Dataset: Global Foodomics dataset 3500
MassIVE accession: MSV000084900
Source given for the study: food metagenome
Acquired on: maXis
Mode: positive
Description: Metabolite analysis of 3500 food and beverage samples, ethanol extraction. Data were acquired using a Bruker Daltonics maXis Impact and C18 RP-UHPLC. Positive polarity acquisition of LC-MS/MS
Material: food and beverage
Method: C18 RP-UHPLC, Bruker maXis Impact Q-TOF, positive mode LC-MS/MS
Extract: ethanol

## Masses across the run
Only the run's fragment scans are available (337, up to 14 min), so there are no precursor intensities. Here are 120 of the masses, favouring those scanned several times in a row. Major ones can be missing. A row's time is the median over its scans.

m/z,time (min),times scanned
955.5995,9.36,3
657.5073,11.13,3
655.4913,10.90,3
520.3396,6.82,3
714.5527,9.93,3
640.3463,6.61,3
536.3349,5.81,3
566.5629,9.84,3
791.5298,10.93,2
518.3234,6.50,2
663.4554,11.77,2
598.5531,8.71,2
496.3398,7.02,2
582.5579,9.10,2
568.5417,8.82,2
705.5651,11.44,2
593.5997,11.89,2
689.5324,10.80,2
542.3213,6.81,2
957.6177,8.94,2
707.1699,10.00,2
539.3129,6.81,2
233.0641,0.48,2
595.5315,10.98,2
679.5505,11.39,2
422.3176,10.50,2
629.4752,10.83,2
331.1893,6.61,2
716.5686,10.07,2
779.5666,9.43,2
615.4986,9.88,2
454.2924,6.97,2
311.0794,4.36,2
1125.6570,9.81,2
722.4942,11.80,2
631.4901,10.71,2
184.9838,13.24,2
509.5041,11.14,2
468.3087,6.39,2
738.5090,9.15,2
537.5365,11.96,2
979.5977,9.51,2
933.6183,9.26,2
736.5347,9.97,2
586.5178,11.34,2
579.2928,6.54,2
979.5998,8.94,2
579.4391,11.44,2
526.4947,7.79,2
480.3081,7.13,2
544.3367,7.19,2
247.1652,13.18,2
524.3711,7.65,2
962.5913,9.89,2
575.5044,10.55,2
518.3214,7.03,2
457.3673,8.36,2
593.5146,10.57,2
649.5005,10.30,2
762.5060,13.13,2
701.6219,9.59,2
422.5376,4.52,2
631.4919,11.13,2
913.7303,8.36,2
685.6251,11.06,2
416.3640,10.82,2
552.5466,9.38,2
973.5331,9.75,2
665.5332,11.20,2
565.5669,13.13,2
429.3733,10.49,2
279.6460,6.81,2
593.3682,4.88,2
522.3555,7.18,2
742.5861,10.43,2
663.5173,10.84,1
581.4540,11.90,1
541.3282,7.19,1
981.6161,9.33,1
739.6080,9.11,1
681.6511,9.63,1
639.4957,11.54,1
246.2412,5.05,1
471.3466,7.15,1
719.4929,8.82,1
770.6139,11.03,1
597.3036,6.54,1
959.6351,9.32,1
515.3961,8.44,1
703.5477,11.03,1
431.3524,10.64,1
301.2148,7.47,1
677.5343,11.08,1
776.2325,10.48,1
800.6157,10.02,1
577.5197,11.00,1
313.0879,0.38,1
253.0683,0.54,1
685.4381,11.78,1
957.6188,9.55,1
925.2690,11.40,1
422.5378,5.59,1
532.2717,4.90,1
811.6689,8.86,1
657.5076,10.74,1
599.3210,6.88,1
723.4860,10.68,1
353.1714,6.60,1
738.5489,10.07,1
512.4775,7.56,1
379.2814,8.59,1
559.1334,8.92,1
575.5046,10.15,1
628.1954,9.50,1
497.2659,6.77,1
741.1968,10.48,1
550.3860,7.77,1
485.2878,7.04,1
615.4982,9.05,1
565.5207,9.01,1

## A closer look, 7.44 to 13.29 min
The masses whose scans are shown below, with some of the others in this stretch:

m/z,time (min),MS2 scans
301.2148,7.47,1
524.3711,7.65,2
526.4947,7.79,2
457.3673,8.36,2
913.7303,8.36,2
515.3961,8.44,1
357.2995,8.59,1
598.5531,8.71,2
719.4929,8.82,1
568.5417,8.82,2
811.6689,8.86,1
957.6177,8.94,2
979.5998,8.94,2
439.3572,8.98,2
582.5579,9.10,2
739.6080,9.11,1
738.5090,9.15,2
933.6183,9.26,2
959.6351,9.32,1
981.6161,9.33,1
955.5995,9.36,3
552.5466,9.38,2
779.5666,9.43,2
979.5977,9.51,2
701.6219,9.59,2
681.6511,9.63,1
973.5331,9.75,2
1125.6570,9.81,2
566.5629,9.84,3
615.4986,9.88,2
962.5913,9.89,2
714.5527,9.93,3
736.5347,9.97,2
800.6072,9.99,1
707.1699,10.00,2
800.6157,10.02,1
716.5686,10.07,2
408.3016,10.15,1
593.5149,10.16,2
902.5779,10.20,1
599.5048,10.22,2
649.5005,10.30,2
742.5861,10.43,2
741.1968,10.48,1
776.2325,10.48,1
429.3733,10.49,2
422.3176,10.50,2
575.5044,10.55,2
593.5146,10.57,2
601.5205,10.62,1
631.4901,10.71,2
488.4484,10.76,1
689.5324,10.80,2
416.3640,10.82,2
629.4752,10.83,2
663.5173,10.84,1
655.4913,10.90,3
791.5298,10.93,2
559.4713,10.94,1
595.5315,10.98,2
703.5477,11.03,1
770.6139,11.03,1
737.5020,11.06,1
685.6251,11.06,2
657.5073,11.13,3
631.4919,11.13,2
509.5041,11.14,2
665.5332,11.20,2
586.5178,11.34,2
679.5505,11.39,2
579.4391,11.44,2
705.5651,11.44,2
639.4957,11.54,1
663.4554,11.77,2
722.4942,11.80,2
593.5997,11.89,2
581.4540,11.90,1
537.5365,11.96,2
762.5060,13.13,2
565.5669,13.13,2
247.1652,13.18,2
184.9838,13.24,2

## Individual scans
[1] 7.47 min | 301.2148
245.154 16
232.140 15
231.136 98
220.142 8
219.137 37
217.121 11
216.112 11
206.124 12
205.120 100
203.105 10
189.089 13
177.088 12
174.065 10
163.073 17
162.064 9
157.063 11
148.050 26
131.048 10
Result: Composition C20H29O2+; not identified further. (p = 1.00).
Candidates for C20H28O2 [M+H]+, with the chance of each:
  C=C(C)c1cc2c(c(OC)c1O)C1(C)CCCC(C)(C)C1C2 (0.09)
  COc1c(C(C)C)cc2c(c1O)C1=C(CC2)C(C)(C)CCC1 (in silico) (0.03)
  none of these (0.88)
Peaks:
  131.048 C9H7O+ (loss of C11H22O)
  148.050 C9H8O2+•
  157.063 C11H9O+ (loss of C9H20O)
  163.073 C10H11O2+ (loss of C10H18)
  174.065 C11H10O2+•
  189.089 C12H13O2+ (loss of C8H16)
  203.105 C13H15O2+ (loss of C7H14)
  205.120 C13H17O2+ (loss of C7H12)
  216.112 C14H16O2+•
  217.121 C14H17O2+ (loss of C6H12)
  219.137 C14H19O2+ (loss of C6H10)
  231.136 C15H19O2+ (loss of C5H10)

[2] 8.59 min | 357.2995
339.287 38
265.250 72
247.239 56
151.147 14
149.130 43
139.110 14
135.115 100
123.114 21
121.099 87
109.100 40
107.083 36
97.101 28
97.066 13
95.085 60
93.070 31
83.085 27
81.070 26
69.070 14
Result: Lipid MG 18:1 (C21H40O4, [M+H]+), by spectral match. Compound class: monoacylglycerol.
Peaks:
  81.070 C6H9+
  83.085 C6H11+
  93.070 C7H9+
  95.085 C7H11+
  97.101 C7H13+
  109.100 C8H13+
  121.099 C9H13+
  135.115 C10H15+
  139.110 C9H15O+
  151.147 C11H19+
  247.239 C18H31+
  265.250 C18H33O+ (loss of C3H8O3)
  339.287 C21H39O3+ (loss of H2O)

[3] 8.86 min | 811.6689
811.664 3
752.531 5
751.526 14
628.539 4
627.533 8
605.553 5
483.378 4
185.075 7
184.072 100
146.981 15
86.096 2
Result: [M+H]+ of SM 42:3;O2, C47H91N2O6P. (p = 0.96).
Peaks:
  184.072 C5H15NO4P+
  811.664 C47H92N2O6P+ precursor

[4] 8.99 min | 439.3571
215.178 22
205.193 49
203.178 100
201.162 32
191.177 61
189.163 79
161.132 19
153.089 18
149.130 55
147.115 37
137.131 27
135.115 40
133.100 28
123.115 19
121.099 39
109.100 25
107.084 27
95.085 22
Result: Composition C30H47O2+; not identified further. (p = 1.00). Likely class: Prenol lipids.
Peaks:
  95.085 C7H11+
  107.084 C8H11+
  109.100 C8H13+
  121.099 C9H13+
  123.115 C9H15+
  133.100 C10H13+
  135.115 C10H15+
  137.131 C10H17+
  147.115 C11H15+
  153.089 C9H13O2+
  161.132 C12H17+
  189.163 C14H21+
  191.177 C14H23+
  201.162 C15H21+
  203.178 C15H23+
  205.193 C15H25+
  215.178 C16H23+

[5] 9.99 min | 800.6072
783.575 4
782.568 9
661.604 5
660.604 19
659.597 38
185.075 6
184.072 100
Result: Best ion formula, uncertain: C45H85NO8P+.

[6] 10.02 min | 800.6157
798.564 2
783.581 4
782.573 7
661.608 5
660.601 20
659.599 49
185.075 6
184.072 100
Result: Composition C45H87NO8P+; not identified further. (p = 1.00). Likely class: Glycerophospholipids.
Peaks:
  184.072 C5H15NO4P+
  661.608 C43H81O4+ (loss of C2H6NO4P)

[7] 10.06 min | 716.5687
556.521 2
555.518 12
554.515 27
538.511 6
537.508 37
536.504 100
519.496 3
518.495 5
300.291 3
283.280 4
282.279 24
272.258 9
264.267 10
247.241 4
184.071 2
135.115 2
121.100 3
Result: Best ion formula, uncertain: C40H78NO9+. A better scan would help confirm this.

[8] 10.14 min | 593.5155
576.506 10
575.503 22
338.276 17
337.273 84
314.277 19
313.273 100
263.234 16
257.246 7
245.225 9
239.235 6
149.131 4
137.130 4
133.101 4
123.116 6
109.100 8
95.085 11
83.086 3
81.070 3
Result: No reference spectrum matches. Candidate ion formulas, none certain: C36H70N2O2P+, score 0.18. Small ions: 123.116 C9H15+, 109.100 C8H13+, 95.085 C7H11+.

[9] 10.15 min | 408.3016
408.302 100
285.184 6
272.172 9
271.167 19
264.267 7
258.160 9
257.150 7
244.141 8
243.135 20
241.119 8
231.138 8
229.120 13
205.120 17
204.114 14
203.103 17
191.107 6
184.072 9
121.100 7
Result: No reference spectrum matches. Formula: undetermined. Small ions: 121.100 C9H13+.

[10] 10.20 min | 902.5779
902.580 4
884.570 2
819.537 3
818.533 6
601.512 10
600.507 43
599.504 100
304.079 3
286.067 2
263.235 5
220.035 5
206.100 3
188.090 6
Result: C47H85NO13P+; most likely C47H84NO13P as [M+H]+. No structure assigned.

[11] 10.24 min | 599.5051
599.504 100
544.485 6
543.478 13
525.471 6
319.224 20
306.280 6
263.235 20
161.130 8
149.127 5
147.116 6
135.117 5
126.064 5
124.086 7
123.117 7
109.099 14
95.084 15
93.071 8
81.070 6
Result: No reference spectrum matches. Formula: undetermined. Small ions: 161.130 C12H17+, 149.127 C6H17N2O2+, 147.116 C11H15+, 95.084 C7H11+.

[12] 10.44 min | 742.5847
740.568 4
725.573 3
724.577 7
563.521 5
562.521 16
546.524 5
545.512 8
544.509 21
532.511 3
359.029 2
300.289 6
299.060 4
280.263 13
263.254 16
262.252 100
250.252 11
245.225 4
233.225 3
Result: C42H80NO9+; most likely C42H79NO9 as [M+H]+. No structure assigned. (p = 0.92). Likely class: Sphingolipids. A better scan would help confirm this.
Peaks:
  245.225 C18H29+
  262.252 C18H32N+

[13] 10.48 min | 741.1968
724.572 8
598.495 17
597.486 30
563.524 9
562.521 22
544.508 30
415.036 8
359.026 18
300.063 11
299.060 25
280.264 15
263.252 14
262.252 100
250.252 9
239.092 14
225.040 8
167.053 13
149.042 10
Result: Reads as siloxane background ion. (p = 0.95)

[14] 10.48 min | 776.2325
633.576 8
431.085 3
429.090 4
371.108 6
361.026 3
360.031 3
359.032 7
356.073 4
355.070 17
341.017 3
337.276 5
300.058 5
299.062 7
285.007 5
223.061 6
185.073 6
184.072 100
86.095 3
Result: Reads as siloxane background ion. (p = 0.95)

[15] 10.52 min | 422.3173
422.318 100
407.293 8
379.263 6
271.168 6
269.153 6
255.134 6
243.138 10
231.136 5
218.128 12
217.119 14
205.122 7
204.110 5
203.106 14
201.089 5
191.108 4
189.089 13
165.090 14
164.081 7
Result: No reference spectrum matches. Formula: undetermined.

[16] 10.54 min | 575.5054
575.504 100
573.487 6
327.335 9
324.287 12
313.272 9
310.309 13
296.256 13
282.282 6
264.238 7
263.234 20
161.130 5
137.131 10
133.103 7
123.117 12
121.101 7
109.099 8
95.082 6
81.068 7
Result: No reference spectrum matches. Formula: undetermined. Small ions: 137.131 C10H17+, 123.117 C9H15+, 81.068 C6H9+.

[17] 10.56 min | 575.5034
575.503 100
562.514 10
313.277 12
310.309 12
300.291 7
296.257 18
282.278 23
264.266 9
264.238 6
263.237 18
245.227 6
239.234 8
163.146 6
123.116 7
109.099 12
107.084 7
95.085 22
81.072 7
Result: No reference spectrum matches. Formula: undetermined. Small ions: 163.146 C12H19+, 123.116 C9H15+, 107.084 C8H11+, 95.085 C7H11+.

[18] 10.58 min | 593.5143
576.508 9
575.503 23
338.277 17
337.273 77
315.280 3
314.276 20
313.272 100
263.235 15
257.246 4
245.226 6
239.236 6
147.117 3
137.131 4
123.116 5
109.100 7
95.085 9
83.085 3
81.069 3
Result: Best ion formula, uncertain: C37H69O5+.

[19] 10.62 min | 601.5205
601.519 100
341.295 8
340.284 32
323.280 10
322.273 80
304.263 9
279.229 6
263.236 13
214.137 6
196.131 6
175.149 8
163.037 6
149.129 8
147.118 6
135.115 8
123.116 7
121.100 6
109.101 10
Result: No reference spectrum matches. Formula: undetermined. Small ions: 123.116 C9H15+, 121.100 C9H13+, 109.101 C8H13+.

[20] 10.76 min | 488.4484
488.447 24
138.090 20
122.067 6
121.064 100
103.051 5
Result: [M+H]+ of C32H57NO2; a weak lead is N-Tetracosanoyltyramine, CCCCCCCCCCCCCCCCCCCCCCCC(=O)NCCc1ccc(O)cc1 or something close to it. (p = 0.68). Likely class: Phenols.
Peaks:
  121.064 C8H9O+
  138.090 C8H12NO+
  488.447 C32H58NO2+ precursor

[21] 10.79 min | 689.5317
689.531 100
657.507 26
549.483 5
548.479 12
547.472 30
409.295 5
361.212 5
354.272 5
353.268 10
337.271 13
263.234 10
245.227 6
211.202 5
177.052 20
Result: Composition C40H74NaO7+; not identified further. A better scan would help confirm this.

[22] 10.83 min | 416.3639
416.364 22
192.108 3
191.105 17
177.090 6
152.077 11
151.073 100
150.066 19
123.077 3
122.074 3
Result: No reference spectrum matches. Candidate ion formulas, none certain: C26H46N3O+, score 0.10.

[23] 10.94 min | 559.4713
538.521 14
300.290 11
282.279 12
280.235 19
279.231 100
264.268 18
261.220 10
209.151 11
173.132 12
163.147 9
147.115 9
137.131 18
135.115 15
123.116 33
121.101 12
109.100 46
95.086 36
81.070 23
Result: Composition C36H63O4+; not identified further. (p = 0.91). Likely class: Fatty Acyls.
Peaks:
  81.070 C6H9+
  95.086 C7H11+
  109.100 C8H13+
  121.101 C9H13+
  123.116 C9H15+
  135.115 C10H15+
  137.131 C10H17+
  147.115 C11H15+
  163.147 C12H19+
  173.132 C13H17+
  209.151 C13H21O2+
  261.220 C18H29O+
  279.231 C18H31O2+

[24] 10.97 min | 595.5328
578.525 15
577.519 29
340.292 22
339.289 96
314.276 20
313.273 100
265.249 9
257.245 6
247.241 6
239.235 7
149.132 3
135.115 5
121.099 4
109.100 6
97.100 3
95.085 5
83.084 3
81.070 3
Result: Best ion formula, uncertain: C37H71O5+. A better scan would help confirm this.

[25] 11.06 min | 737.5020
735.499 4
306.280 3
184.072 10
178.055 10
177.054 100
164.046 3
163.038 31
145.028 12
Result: C45H69O8+; most likely C45H68O8 as [M+H]+. No structure assigned. (p = 0.95). Likely class: Cinnamic acids and derivatives.
Candidates for C45H68O8 [M+H]+, with the chance of each:
  COc1cc(C=CC(=O)OCCCCCCCCCCCCCCCCCCCCCCCCCCOC(=O)C=Cc2ccc(O)c(O)c2)ccc1O (0.07)
  COc1ccc(C=CC(=O)OCCCCCCCCCCCCCCCCCCCCCCCCCCOC(=O)C=Cc2ccc(O)c(O)c2)cc1O (in silico) (0.05)
  none of these (0.88)
Peaks:
  145.028 C9H5O2+
  163.038 C9H7O3+
  177.054 C10H9O3+

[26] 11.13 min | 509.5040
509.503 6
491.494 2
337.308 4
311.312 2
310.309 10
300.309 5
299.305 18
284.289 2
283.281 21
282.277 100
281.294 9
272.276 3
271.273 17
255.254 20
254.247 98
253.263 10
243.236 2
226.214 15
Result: [M+H]+ of C32H64N2O2; a weak lead is N-[2-(tetradecanoylamino)ethyl]hexadecanamide, CCCCCCCCCCCCCCCC(=O)NCCNC(=O)CCCCCCCCCCCCC or something close to it. (p = 0.50). Likely class: Fatty Acyls.
Peaks:
  226.214 C14H28NO+
  253.263 C16H33N2+
  254.247 C16H32NO+
  271.273 C16H35N2O+
  281.294 C18H37N2+
  282.277 C18H36NO+
  310.309 C20H40NO+ (loss of C12H25NO)
  509.503 C32H65N2O2+ precursor

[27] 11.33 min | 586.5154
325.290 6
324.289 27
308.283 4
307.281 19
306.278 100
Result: Reads as inorganic or metal-containing ion. A better scan would help confirm this. (p = 0.78)

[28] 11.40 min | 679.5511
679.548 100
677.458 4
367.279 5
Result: Best ion formula, uncertain: C41H75O7+. This ion alone may not settle the call.

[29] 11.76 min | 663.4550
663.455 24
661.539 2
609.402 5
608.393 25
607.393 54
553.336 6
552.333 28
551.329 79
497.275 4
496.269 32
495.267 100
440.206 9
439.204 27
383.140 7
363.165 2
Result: Composition C42H64O4P+; not identified further.

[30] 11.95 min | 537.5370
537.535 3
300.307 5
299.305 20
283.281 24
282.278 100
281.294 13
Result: [M+H]+ of C34H68N2O2; a weak lead is N-[2-(hexadecanoylamino)ethyl]hexadecanamide, CCCCCCCCCCCCCCCC(=O)NCCNC(=O)CCCCCCCCCCCCCCC or something close to it. A better scan would help confirm this. (p = 0.61).
Peaks:
  281.294 C18H37N2+
  282.278 C18H36NO+
  537.535 C34H69N2O2+ precursor

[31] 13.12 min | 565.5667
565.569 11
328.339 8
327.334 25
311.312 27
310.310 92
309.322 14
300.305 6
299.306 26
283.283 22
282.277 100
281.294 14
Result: Composition C36H73N2O2+; not identified further. A better scan would help confirm this.

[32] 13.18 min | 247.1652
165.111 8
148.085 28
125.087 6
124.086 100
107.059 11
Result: Best ion formula, uncertain: C12H19N6+. (p = 0.74).
Peaks:
  107.059 C6H7N2+ (loss of C6H12N4)
  124.086 C6H10N3+ (loss of C6H9N3)
  148.085 C8H10N3+ (loss of C4H9N3)
  165.111 C8H13N4+ (loss of C4H6N2)

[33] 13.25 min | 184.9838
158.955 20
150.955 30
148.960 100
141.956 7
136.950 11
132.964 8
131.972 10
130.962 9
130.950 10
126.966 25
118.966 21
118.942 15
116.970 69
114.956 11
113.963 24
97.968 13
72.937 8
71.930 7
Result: Reads as inorganic or metal-containing ion. (p = 0.80)

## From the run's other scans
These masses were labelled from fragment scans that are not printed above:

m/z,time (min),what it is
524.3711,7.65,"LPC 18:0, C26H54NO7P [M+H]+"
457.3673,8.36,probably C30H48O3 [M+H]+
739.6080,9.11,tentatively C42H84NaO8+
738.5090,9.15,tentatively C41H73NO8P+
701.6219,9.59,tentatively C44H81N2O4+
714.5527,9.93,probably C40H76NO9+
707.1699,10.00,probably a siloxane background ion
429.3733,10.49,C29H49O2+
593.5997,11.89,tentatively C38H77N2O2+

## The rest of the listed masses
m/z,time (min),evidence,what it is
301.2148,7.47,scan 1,C20H29O2+
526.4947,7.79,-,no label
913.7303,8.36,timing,probably [2M+H]+ of the molecule that gives 457.3673 (C30H48O3)
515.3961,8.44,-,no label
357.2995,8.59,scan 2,"putatively MG 18:1, C21H40O4 [M+H]+"
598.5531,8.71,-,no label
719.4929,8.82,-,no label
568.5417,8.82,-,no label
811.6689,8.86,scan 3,"SM 42:3;O2, C47H91N2O6P [M+H]+"
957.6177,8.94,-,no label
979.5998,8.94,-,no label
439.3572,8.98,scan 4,C30H47O2+
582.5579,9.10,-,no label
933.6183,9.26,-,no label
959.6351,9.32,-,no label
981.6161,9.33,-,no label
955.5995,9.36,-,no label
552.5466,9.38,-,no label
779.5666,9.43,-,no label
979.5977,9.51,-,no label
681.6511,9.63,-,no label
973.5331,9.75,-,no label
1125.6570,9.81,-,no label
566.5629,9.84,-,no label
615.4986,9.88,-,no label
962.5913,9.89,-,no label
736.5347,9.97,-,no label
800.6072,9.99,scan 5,perhaps an isotope peak of C45H85NO8P+
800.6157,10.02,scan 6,C45H87NO8P+
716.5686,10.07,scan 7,tentatively C40H78NO9+
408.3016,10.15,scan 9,no label
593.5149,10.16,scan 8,no label
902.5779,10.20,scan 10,probably C47H84NO13P [M+H]+
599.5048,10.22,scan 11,no label
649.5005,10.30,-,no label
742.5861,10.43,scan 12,probably C42H79NO9 [M+H]+
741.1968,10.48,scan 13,probably a siloxane background ion
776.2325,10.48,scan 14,probably a siloxane background ion
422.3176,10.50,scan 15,no label
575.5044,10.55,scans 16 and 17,no label
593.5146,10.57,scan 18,tentatively C37H69O5+
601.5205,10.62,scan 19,no label
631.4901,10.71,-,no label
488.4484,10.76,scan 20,"tentatively N-Tetracosanoyltyramine or an isomer, C32H57NO2 [M+H]+"
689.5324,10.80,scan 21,probably C40H74NaO7+
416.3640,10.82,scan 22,no label
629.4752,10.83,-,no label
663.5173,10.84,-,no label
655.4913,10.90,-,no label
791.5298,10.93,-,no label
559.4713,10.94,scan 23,C36H63O4+
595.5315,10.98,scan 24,tentatively C37H71O5+
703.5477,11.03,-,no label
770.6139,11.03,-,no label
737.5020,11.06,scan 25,probably C45H68O8 [M+H]+
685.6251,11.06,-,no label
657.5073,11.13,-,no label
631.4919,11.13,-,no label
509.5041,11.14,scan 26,"tentatively N-[2-(tetradecanoylamino)ethyl]hexadecanamide or an isomer, C32H64N2O2 [M+H]+, usually a lab contaminant"
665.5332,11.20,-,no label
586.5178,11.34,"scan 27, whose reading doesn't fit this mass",no label
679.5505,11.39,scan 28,tentatively C41H75O7+
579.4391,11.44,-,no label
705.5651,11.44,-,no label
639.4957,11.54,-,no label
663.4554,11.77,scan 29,probably C42H64O4P+
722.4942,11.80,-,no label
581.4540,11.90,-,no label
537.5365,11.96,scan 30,"tentatively N-[2-(hexadecanoylamino)ethyl]hexadecanamide or an isomer, C34H68N2O2 [M+H]+, usually a lab contaminant"
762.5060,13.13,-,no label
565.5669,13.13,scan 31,probably C36H73N2O2+
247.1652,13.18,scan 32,tentatively C12H19N6+
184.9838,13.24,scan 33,probably an inorganic or metal-containing ion

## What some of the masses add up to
- At 8.36 min, 2 masses probably come from one molecule, C30H48O3: 457.3673 [M+H]+ and 913.7303 [2M+H]+.